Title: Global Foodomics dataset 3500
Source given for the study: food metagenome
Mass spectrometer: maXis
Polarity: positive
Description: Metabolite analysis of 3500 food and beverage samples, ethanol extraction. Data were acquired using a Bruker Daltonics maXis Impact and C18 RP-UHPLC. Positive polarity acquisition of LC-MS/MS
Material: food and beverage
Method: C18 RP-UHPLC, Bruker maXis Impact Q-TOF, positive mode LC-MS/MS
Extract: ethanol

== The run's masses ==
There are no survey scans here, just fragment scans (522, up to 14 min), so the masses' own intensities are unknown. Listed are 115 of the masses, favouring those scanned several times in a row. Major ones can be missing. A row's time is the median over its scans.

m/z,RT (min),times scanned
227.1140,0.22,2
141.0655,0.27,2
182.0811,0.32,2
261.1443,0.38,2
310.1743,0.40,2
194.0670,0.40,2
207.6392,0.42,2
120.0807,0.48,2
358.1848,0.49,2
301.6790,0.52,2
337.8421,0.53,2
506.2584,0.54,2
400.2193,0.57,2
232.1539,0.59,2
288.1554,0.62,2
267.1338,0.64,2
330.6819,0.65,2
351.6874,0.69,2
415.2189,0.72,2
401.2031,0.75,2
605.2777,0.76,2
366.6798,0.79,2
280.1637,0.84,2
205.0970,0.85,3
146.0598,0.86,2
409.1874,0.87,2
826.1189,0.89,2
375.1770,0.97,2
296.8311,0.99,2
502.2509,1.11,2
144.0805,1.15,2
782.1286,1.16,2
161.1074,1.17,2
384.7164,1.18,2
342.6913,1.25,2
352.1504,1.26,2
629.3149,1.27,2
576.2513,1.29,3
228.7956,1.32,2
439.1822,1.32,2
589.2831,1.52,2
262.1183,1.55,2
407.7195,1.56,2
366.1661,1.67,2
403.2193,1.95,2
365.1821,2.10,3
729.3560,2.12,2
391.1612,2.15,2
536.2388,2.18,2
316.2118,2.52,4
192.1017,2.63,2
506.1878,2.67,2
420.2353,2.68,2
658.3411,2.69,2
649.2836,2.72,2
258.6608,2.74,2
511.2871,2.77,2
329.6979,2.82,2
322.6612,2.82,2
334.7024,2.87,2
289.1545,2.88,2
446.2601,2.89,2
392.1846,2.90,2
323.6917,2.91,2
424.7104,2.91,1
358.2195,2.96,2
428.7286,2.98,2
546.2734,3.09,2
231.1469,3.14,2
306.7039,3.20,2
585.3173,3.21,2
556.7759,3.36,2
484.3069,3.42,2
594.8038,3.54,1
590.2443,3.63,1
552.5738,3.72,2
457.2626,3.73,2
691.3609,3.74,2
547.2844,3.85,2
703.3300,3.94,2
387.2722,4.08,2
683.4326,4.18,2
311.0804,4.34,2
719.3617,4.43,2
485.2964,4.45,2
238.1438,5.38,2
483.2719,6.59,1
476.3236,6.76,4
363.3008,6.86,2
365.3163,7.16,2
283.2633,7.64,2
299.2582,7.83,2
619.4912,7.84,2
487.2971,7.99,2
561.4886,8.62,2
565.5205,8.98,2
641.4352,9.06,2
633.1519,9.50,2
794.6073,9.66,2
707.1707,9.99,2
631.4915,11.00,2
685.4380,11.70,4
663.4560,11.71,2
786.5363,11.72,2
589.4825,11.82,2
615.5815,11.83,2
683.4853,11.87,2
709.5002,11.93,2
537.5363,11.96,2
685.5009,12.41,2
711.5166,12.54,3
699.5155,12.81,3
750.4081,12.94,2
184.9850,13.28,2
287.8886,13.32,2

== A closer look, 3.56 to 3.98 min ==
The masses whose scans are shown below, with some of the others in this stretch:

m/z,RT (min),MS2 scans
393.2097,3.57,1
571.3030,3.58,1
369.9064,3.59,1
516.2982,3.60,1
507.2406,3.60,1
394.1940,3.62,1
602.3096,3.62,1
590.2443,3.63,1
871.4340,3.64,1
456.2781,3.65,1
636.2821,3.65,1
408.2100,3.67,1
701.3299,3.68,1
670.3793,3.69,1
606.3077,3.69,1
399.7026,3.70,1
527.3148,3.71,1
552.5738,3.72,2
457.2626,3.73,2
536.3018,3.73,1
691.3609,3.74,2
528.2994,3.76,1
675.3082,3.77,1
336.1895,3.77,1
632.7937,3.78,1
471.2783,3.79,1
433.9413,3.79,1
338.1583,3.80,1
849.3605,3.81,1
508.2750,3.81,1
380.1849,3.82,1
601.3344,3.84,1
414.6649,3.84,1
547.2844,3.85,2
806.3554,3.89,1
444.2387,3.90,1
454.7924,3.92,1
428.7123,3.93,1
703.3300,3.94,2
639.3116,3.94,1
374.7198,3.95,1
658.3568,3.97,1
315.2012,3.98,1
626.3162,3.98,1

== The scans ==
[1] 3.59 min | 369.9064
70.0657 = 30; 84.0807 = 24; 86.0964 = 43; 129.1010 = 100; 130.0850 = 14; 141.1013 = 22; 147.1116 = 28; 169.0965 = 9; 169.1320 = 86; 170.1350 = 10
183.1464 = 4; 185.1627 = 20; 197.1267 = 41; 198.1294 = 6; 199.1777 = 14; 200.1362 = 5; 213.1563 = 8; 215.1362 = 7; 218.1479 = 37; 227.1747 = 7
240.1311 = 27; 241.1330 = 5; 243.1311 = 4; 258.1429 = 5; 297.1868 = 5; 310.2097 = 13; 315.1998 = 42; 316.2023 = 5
Small ions: 86.0964 C5H12N+, 84.0807 C5H10N+, 70.0657 C4H8N+. No confident formula. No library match.

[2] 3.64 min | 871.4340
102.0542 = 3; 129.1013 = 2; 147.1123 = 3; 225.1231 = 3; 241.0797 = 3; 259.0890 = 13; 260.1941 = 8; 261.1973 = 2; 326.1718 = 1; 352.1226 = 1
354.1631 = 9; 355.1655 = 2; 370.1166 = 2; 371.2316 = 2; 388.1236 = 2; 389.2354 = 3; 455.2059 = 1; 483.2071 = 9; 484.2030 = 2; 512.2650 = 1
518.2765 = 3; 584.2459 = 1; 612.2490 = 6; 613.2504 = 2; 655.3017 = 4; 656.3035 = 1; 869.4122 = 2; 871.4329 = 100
Ion formula probably C50H59N6O8+. Another ion of the same compound would help confirm this.
Annotated peaks:
m/z 102.0542 C4H8NO2+
m/z 147.1123 C6H15N2O2+
m/z 225.1231 C11H17N2O3+
m/z 259.0890 C5H15N4O8+
m/z 326.1718 C15H24N3O5+
m/z 354.1631 C11H24N5O8+
m/z 371.2316 C22H31N2O3+
m/z 388.1236 C17H18N5O6+
m/z 389.2354 C12H33N6O8+
m/z 483.2071 C33H27N2O2+
m/z 612.2490 C38H34N3O5+
m/z 871.4329 precursor

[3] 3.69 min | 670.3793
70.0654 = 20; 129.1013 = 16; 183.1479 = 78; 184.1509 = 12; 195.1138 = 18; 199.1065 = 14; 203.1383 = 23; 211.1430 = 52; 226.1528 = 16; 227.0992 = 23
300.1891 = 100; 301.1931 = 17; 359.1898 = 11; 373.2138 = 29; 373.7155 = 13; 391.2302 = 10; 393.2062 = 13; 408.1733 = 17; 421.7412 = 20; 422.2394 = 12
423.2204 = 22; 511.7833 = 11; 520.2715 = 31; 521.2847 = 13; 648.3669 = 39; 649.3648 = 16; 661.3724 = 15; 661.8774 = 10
Small ions: 70.0654 C4H8N+. No confident formula. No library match.

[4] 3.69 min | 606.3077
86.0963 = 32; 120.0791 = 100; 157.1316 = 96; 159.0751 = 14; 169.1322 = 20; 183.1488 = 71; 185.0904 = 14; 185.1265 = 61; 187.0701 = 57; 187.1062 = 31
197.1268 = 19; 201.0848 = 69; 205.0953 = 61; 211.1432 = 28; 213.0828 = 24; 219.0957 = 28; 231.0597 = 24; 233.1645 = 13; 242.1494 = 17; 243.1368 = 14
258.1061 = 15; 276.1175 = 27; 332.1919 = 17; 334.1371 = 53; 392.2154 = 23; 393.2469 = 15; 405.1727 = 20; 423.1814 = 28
Small ions: 86.0963 C5H12N+. No confident formula. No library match.

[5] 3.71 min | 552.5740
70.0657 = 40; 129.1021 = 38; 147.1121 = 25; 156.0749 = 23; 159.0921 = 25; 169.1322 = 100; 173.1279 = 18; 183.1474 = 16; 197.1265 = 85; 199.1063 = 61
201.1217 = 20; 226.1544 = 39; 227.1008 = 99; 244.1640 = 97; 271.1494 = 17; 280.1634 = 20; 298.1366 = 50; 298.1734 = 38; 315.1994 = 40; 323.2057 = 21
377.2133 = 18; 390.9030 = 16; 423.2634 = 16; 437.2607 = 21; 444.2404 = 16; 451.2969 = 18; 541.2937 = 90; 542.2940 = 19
Small ions: 147.1121 C6H15N2O2+, 70.0657 C4H8N+. No confident formula. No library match.

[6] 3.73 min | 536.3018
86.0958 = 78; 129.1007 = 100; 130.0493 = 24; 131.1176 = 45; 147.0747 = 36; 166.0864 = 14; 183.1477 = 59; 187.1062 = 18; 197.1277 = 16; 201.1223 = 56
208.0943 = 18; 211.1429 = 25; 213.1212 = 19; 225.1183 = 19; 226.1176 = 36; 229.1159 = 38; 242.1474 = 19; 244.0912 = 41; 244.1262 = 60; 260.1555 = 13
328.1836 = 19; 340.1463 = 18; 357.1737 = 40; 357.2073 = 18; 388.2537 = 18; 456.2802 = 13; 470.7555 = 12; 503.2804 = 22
Small ions: 130.0493 C5H8NO3+, 86.0958 C5H12N+. No confident formula. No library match.

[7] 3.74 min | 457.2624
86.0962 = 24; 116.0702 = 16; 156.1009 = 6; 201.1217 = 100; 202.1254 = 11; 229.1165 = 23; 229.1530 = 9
Small ions: 116.0702 C5H10NO2+, 86.0962 C5H12N+. No confident formula. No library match.

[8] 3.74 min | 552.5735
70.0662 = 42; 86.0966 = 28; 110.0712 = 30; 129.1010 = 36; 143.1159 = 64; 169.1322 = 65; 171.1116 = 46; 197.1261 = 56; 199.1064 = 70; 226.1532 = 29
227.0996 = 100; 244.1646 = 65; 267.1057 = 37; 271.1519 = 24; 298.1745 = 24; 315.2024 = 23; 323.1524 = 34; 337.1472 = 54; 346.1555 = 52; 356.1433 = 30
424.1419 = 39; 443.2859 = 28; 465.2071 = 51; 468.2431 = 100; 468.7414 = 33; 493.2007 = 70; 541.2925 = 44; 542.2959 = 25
Small ions: 110.0712 C5H8N3+, 86.0966 C5H12N+. No confident formula. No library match.

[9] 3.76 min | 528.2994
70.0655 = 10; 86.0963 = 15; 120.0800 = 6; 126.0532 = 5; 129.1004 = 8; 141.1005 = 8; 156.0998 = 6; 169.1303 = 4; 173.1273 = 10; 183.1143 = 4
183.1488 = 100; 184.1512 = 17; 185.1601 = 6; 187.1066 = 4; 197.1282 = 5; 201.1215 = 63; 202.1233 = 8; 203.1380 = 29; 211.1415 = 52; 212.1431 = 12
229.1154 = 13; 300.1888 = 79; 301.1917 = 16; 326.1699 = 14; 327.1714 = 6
Ion formula probably C27H46NO7S+. The call may need more than this one scan. Much of the strong signal is not assigned to this ion.

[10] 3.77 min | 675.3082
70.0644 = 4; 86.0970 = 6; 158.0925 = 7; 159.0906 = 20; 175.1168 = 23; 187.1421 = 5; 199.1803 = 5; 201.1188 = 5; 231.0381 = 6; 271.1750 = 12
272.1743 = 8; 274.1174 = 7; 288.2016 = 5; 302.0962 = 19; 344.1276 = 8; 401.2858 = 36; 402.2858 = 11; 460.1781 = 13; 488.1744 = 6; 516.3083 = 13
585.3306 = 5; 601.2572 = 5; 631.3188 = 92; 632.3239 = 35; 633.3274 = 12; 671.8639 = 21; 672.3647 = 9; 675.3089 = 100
Precursor loses CO2 to 631.3188. Small ions: 86.0970 C5H12N+. No confident formula. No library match.

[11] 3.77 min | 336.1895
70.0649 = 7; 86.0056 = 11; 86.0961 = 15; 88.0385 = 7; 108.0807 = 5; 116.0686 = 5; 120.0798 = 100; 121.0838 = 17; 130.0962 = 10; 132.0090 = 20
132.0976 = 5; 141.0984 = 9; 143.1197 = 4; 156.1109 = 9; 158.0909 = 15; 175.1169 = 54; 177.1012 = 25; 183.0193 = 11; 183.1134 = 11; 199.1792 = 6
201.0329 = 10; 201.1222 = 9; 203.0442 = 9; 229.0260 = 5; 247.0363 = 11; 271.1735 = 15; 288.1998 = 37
Ion formula probably C15H27N3NaO4+. Another ion of the same compound would help confirm this.

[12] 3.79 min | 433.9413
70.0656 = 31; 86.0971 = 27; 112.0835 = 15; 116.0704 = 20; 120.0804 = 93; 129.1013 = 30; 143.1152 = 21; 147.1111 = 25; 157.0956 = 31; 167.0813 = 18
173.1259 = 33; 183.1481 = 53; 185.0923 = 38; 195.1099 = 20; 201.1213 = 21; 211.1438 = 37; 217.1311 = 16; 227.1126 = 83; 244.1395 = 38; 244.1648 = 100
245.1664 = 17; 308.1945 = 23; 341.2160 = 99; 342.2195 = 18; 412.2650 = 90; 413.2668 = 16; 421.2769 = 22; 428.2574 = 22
Small ions: 120.0804 C8H10N+, 116.0704 C5H10NO2+, 86.0971 C5H12N+, 70.0656 C4H8N+. No confident formula. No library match.

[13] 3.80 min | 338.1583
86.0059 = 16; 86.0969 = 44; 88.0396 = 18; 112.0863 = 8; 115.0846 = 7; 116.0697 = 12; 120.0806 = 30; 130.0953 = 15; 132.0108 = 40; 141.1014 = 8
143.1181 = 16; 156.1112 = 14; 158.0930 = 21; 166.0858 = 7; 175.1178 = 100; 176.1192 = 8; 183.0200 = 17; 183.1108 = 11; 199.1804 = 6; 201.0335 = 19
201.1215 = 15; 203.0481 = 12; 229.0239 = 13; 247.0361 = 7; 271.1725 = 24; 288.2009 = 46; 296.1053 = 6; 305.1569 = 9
Small ions: 143.1181 C7H15N2O+, 120.0806 C8H10N+, 116.0697 C5H10NO2+, 112.0863 C5H10N3+, 88.0396 C3H6NO2+, 86.0969 C5H12N+. No confident formula. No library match.

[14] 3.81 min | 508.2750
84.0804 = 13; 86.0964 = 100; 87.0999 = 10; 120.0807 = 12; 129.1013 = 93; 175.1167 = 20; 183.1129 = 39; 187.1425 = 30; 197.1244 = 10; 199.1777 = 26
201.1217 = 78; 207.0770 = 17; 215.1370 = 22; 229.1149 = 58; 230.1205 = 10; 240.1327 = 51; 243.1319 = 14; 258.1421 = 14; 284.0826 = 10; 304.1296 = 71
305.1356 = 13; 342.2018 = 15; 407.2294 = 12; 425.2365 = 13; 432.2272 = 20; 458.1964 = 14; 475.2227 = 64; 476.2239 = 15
Small ions: 120.0807 C8H10N+, 86.0964 C5H12N+, 84.0804 C5H10N+. No confident formula. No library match.

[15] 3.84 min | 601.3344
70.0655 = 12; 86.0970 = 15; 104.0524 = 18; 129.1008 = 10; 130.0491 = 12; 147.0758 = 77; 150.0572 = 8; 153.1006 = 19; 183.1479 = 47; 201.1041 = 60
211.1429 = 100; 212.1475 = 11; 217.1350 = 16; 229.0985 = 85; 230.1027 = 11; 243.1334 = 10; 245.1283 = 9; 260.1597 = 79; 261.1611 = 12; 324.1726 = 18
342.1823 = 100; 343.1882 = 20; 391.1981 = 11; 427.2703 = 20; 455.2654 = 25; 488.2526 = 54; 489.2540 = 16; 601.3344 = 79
Ion C27H49N6O7S+, likely [M+H]+ of C27H48N6O7S; structure open. Likely class: Polypeptides.
Annotated peaks:
m/z 70.0655 C4H8N+
m/z 86.0970 C5H12N+
m/z 104.0524 C4H10NS+
m/z 130.0491 C5H8NO3+
m/z 147.0758 C5H11N2O3+
m/z 153.1006 C6H11N5+•
m/z 229.0985 C8H15N5OS+•
m/z 243.1334 C11H19N2O4+
m/z 245.1283 C14H17N2O2+
m/z 260.1597 C11H22N3O4+
m/z 488.2526 C21H38N5O6S+
m/z 601.3344 precursor

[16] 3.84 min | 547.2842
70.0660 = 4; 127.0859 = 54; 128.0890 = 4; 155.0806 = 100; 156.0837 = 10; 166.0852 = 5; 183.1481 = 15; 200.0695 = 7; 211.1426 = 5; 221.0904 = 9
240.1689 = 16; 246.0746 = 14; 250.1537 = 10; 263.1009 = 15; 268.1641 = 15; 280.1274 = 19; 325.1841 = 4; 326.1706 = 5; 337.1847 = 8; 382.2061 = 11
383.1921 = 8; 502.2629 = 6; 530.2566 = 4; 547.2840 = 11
Ion C26H39N6O7+, likely [M+H]+ of C26H38N6O7; structure open. Likely class: Polypeptides.
Ranked candidates for C26H38N6O7 [M+H]+:
CC(C)CC(NC(=O)C1CCCN1C(=O)CN)C(=O)NC(CC(N)=O)C(=O)NC(Cc1ccccc1)C(=O)O (in silico), p=15%
not listed, p=85%
Annotated peaks:
m/z 70.0660 C4H8N+
m/z 127.0859 C6H11N2O+
m/z 155.0806 C7H11N2O2+
m/z 240.1689 C10H20N6O+•
m/z 326.1706 C15H24N3O5+
m/z 383.1921 C17H27N4O6+
m/z 502.2629 C25H36N5O6+ (loss of CH3NO)
m/z 547.2840 precursor

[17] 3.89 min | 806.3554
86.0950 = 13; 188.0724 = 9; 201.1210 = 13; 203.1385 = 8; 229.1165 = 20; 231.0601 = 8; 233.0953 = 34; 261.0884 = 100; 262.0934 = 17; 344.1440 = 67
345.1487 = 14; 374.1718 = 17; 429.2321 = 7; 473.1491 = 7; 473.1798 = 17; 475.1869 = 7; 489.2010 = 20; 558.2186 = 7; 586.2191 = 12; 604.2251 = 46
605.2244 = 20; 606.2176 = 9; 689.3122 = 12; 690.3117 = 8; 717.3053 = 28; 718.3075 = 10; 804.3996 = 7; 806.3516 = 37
Ion formula probably C33H56N7O14S+.
Annotated peaks:
m/z 203.1385 C9H19N2O3+
m/z 229.1165 C8H15N5O3+•
m/z 231.0601 C8H11N2O6+
m/z 261.0884 C14H9N6+
m/z 606.2176 C22H36N7O11S+
m/z 689.3122 C32H45N6O11+
m/z 806.3516 precursor

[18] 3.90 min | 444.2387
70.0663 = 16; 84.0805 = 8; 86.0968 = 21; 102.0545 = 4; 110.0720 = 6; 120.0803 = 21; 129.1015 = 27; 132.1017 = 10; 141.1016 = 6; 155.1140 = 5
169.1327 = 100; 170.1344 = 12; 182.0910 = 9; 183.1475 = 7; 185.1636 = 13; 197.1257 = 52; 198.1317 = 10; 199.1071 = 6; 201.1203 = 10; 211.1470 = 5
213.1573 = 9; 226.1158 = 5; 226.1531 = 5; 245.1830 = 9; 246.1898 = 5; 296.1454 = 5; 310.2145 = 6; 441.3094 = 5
Small ions: 120.0803 C8H10N+, 86.0968 C5H12N+, 84.0805 C5H10N+. No confident formula. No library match.

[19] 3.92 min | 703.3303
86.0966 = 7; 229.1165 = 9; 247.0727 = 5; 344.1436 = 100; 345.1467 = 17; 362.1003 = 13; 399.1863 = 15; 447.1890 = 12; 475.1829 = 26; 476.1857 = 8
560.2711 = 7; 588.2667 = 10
Ion C30H51N6O11S+, likely [M+H]+ of C30H50N6O11S; structure open.
Annotated peaks:
m/z 86.0966 C5H12N+
m/z 247.0727 C13H7N6+
m/z 560.2711 C27H38N5O8+

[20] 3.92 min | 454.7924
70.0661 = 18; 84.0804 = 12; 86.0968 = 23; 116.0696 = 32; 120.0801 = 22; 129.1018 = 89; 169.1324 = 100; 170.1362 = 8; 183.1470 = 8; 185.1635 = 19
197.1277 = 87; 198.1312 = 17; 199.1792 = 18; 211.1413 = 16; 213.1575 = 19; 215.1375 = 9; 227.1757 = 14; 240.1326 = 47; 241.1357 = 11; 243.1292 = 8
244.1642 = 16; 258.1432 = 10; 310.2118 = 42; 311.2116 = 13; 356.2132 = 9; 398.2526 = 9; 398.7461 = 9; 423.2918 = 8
Small ions: 120.0801 C8H10N+, 86.0968 C5H12N+, 84.0804 C5H10N+. No confident formula. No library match.

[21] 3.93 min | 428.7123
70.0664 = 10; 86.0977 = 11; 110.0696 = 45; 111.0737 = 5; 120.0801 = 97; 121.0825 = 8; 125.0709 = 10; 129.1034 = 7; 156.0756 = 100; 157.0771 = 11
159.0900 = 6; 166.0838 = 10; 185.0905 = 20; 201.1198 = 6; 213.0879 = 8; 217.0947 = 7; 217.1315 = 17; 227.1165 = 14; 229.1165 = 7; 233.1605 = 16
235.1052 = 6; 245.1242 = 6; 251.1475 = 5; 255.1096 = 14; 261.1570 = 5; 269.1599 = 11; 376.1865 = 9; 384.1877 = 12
Small ions: 125.0709 C6H9N2O+, 120.0801 C8H10N+. No confident formula. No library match.

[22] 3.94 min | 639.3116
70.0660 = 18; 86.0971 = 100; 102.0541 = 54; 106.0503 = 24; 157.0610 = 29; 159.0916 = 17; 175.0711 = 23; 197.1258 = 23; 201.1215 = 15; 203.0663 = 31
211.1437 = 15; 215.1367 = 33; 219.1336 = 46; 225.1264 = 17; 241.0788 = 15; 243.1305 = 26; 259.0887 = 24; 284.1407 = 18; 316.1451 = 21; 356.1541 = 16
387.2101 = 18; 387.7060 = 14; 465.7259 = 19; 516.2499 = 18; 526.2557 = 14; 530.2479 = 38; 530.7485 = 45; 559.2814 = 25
Small ions: 159.0916 C10H11N2+, 157.0610 C6H9N2O3+, 106.0503 C3H8NO3+, 102.0541 C4H8NO2+, 86.0971 C5H12N+. No confident formula. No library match.

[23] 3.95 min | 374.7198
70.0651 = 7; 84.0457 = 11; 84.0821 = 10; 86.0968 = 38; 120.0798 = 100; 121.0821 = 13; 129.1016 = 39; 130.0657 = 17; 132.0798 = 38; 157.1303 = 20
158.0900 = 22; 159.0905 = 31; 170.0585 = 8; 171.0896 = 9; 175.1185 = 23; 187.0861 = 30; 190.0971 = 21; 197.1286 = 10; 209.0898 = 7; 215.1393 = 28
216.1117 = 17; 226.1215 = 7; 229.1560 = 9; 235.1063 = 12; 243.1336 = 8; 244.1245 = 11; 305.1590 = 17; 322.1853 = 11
Small ions: 132.0798 C9H10N+, 130.0657 C9H8N+, 86.0968 C5H12N+, 70.0651 C4H8N+. No confident formula. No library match.

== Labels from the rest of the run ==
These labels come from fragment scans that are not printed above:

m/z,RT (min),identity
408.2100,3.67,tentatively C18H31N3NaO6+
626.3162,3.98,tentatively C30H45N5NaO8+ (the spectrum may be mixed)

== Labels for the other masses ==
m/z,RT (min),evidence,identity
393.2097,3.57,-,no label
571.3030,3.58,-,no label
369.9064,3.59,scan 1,no label
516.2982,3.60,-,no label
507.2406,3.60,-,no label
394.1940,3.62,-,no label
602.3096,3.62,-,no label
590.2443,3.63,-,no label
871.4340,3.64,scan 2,tentatively C50H59N6O8+
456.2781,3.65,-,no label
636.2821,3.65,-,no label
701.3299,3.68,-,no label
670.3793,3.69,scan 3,no label
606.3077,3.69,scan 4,no label
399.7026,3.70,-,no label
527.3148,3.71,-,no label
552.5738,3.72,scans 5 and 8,no label
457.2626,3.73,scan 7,no label
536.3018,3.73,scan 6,no label
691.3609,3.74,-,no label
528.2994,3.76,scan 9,tentatively C27H46NO7S+ (the spectrum may be mixed)
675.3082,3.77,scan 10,no label
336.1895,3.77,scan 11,tentatively C15H27N3NaO4+
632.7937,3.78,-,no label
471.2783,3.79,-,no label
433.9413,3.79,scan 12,no label
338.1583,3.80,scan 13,no label
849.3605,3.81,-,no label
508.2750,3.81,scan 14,no label
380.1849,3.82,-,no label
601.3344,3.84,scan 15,probably C27H48N6O7S [M+H]+
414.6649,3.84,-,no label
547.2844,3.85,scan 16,probably C26H38N6O7 [M+H]+
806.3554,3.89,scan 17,tentatively C33H56N7O14S+
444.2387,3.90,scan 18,no label
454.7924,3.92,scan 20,no label
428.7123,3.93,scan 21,no label
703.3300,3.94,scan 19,probably C30H50N6O11S [M+H]+
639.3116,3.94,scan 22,no label
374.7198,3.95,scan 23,no label
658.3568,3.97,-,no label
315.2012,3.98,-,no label